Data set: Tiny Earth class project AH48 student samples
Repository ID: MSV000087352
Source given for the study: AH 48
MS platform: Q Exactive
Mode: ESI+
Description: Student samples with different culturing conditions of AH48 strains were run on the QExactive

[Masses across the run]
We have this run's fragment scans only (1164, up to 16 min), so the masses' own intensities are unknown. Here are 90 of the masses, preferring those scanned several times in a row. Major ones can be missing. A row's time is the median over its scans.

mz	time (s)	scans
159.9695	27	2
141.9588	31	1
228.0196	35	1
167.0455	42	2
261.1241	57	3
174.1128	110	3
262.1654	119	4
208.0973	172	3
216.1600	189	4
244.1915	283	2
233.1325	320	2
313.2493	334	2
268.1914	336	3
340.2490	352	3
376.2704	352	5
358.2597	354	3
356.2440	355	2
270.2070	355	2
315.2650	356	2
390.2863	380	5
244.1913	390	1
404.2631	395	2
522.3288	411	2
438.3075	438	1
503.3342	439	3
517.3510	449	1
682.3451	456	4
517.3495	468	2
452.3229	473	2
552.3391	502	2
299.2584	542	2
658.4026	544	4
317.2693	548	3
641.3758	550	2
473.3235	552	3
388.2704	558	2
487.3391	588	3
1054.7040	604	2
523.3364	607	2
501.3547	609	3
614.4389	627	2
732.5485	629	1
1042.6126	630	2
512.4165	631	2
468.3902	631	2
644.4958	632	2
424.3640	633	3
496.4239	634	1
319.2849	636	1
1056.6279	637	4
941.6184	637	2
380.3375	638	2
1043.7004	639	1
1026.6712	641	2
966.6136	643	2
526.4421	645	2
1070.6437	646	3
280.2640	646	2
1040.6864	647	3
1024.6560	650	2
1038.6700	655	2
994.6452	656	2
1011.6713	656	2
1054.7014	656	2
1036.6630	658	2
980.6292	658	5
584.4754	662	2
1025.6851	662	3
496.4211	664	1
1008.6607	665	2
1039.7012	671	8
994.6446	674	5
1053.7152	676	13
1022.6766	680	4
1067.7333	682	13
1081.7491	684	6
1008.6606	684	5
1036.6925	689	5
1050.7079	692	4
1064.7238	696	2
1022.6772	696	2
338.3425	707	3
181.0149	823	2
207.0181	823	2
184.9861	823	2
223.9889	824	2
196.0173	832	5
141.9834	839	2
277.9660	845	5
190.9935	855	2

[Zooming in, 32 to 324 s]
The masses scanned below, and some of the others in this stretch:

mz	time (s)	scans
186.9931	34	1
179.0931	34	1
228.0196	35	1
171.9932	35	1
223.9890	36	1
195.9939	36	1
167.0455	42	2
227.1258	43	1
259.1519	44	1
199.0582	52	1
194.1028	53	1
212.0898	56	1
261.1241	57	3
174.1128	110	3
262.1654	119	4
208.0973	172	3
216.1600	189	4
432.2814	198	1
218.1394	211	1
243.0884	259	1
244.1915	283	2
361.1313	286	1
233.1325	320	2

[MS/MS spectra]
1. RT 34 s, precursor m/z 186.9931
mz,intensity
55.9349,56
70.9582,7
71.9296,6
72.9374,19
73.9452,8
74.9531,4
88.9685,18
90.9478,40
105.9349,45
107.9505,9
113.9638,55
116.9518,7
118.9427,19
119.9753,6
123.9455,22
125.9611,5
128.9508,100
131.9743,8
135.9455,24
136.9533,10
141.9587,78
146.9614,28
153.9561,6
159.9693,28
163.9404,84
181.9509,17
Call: Reads as inorganic or metal-containing ion.

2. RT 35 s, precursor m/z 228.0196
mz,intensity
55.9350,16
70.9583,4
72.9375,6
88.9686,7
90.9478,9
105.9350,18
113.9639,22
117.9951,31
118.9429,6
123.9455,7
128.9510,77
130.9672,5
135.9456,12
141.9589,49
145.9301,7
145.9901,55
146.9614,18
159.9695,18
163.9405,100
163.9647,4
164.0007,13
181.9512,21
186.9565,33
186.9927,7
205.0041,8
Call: Reads as inorganic or metal-containing ion.

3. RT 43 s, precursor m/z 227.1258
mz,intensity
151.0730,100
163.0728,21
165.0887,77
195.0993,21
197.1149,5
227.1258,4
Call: Precursor loses CH4O to 195.0993. Ranked ion formulas (unconfirmed): C10H20NaO4+, score 0.12. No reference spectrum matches.

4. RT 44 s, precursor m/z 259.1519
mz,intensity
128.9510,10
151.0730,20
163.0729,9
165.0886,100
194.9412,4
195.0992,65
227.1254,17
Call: Precursor loses CH4O to 227.1254. No formula scored well. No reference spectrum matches.

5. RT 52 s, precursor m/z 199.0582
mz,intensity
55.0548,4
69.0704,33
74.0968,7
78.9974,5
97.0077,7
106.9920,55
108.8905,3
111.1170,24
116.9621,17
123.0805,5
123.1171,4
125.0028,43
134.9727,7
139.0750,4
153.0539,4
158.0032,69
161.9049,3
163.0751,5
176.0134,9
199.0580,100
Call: Ion formula C7H12NaO5+; adduct and structure open. This ion alone may not settle the call. Some main peaks are unassigned, so the spectrum may be mixed.

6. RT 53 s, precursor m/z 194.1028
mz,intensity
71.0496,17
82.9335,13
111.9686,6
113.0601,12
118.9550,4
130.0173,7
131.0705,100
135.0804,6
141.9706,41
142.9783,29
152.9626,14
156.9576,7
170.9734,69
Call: Tentatively 2-Isopropylmalic acid, CC(C)C(O)(CC(=O)O)C(=O)O or a related isomer (C7H12O5, [M+NH4]+). Some main peaks are unassigned, so the spectrum may be mixed.

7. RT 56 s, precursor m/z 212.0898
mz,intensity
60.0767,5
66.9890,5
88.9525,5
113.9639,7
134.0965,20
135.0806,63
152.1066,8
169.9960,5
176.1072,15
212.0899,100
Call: Ion formula C8H15NNaO4+; adduct and structure open. This ion alone may not settle the call.

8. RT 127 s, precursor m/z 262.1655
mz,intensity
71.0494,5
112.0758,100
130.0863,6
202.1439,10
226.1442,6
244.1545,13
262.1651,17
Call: C12H24NO5+; most likely C12H23NO5 as [M+H]+. No structure assigned.
Peaks:
  262.1651 = C12H24NO5+ (precursor)
  244.1545 = C12H22NO4+
  226.1442 = C12H20NO3+
  202.1439 = C10H20NO3+
  130.0863 = C6H12NO2+
  112.0758 = C6H10NO+
  71.0494 = C4H7O+

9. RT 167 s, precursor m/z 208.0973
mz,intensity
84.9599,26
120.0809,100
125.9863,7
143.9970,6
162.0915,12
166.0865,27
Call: [M+H]+ of N-acetylphenylalanine (C11H13NO3); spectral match. CC(=O)NC(Cc1ccccc1)C(=O)O. Class: Carboxylic acids and derivatives.
Peaks:
  166.0865 = C9H12NO2+
  162.0915 = C10H12NO+
  120.0809 = C8H10N+ phenylalanine immonium

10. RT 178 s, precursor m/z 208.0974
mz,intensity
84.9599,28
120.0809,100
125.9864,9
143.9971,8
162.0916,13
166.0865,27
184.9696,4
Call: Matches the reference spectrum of N-acetylphenylalanine. Formula C11H13NO3, ion [M+H]+, structure CC(=O)NC(Cc1ccccc1)C(=O)O.
Peaks:
  166.0865 = C9H12NO2+
  162.0916 = C10H12NO+
  120.0809 = C8H10N+ phenylalanine immonium

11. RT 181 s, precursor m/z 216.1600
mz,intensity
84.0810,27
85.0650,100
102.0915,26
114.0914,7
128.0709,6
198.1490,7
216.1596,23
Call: C11H22NO3+; most likely C11H21NO3 as [M+H]+. No structure assigned.
Peaks:
  216.1596 = C11H22NO3+ (precursor)
  198.1490 = C11H20NO2+
  128.0709 = C6H10NO2+
  114.0914 = C6H12NO+
  102.0915 = C5H12NO+
  85.0650 = C5H9O+
  84.0810 = C5H10N+

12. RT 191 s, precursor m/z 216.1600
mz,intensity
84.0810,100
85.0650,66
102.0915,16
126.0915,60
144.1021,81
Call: C11H22NO3+; most likely C11H21NO3 as [M+H]+. No structure assigned.
Peaks:
  144.1021 = C7H14NO2+
  126.0915 = C7H12NO+
  102.0915 = C5H12NO+
  85.0650 = C5H9O+
  84.0810 = C5H10N+

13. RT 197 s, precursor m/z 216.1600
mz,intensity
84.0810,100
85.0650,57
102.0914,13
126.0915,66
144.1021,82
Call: C11H22NO3+; most likely C11H21NO3 as [M+H]+. No structure assigned.
Peaks:
  144.1021 = C7H14NO2+
  126.0915 = C7H12NO+
  102.0914 = C5H12NO+
  85.0650 = C5H9O+
  84.0810 = C5H10N+

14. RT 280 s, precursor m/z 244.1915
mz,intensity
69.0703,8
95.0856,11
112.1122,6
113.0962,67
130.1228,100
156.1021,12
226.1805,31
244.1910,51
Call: C13H26NO3+; most likely C13H25NO3 as [M+H]+. No structure assigned.
Peaks:
  244.1910 = C13H26NO3+ (precursor)
  226.1805 = C13H24NO2+
  156.1021 = C8H14NO2+
  130.1228 = C7H16NO+
  113.0962 = C7H13O+
  112.1122 = C7H14N+
  95.0856 = C7H11+
  69.0703 = C5H9+
Candidates for C13H25NO3 [M+H]+, with the chance of each:
  6-hydroxy-N-(6-oxoheptyl)hexanamide, CC(=O)CCCCCNC(=O)CCCCCO (0.50)
  other (0.50)

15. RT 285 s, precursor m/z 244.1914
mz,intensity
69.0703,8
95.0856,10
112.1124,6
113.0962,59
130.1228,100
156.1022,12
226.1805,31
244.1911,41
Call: C13H26NO3+; most likely C13H25NO3 as [M+H]+. No structure assigned.
Peaks:
  244.1911 = C13H26NO3+ (precursor)
  226.1805 = C13H24NO2+
  156.1022 = C8H14NO2+
  130.1228 = C7H16NO+
  113.0962 = C7H13O+
  112.1124 = C7H14N+
  95.0856 = C7H11+
  69.0703 = C5H9+
Candidates for C13H25NO3 [M+H]+, with the chance of each:
  6-hydroxy-N-(6-oxoheptyl)hexanamide, CC(=O)CCCCCNC(=O)CCCCCO (0.50)
  other (0.50)

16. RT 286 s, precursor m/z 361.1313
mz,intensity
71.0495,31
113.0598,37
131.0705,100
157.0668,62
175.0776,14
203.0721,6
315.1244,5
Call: No formula scored well. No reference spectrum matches.

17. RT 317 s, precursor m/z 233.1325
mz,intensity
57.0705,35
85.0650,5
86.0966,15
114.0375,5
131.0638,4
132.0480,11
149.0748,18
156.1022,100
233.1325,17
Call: C10H21N2O2S+; most likely C10H20N2O2S as [M+H]+. No structure assigned. Class: Carboxylic acids and derivatives.
Peaks:
  233.1325 = C10H21N2O2S+ (precursor)
  156.1022 = C8H14NO2+
  149.0748 = C5H13N2OS+
  132.0480 = C5H10NOS+
  131.0638 = C5H11N2S+
  114.0375 = C5H8NS+
  86.0966 = C5H12N+
  85.0650 = C5H9O+
  57.0705 = C4H9+
Candidates for C10H20N2O2S [M+H]+, with the chance of each:
  CCC(C)C(=O)NCCC(=O)NCCS (in silico) (0.15)
  other (0.85)

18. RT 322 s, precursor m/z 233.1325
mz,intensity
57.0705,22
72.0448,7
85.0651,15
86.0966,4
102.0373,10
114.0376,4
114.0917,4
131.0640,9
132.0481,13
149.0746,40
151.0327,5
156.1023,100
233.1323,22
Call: C10H21N2O2S+; most likely C10H20N2O2S as [M+H]+. No structure assigned. Class: Carboxylic acids and derivatives.
Peaks:
  233.1323 = C10H21N2O2S+ (precursor)
  156.1023 = C8H14NO2+
  149.0746 = C5H13N2OS+
  132.0481 = C5H10NOS+
  131.0640 = C5H11N2S+
  114.0917 = C6H12NO+
  114.0376 = C5H8NS+
  102.0373 = C4H8NS+
  86.0966 = C5H12N+
  85.0651 = C5H9O+
  72.0448 = C3H6NO+
  57.0705 = C4H9+
Candidates for C10H20N2O2S [M+H]+, with the chance of each:
  CCC(C)C(=O)NCCC(=O)NCCS (in silico) (0.15)
  other (0.85)

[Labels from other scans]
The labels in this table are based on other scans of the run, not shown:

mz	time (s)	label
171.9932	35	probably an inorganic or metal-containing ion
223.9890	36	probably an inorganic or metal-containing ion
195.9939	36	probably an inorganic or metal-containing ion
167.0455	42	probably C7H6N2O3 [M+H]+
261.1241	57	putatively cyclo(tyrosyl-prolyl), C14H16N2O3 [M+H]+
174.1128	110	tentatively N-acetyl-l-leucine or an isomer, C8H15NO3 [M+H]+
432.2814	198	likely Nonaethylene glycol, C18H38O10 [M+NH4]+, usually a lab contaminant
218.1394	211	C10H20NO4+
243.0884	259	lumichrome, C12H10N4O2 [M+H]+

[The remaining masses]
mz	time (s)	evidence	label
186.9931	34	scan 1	probably an inorganic or metal-containing ion
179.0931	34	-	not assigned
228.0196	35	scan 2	probably an inorganic or metal-containing ion
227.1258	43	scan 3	not assigned
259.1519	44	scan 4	not assigned
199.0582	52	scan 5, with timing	probably [M+Na]+ of the molecule that gives 194.1028 (tentatively 2-Isopropylmalic acid or an isomer)
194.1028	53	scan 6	tentatively 2-Isopropylmalic acid or an isomer, C7H12O5 [M+NH4]+ (the spectrum may be mixed)
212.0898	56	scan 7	probably C8H15NNaO4+
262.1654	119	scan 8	probably C12H23NO5 [M+H]+
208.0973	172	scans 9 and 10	putatively N-acetylphenylalanine, C11H13NO3 [M+H]+
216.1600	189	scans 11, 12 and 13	probably C11H21NO3 [M+H]+
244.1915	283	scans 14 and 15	probably C13H25NO3 [M+H]+
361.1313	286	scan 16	not assigned
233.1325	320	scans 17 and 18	probably C10H20N2O2S [M+H]+

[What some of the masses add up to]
- At 53 s, 2 masses probably come from one molecule, tentatively 2-Isopropylmalic acid or an isomer (C7H12O5): 194.1028 [M+NH4]+ and 199.0582 [M+Na]+.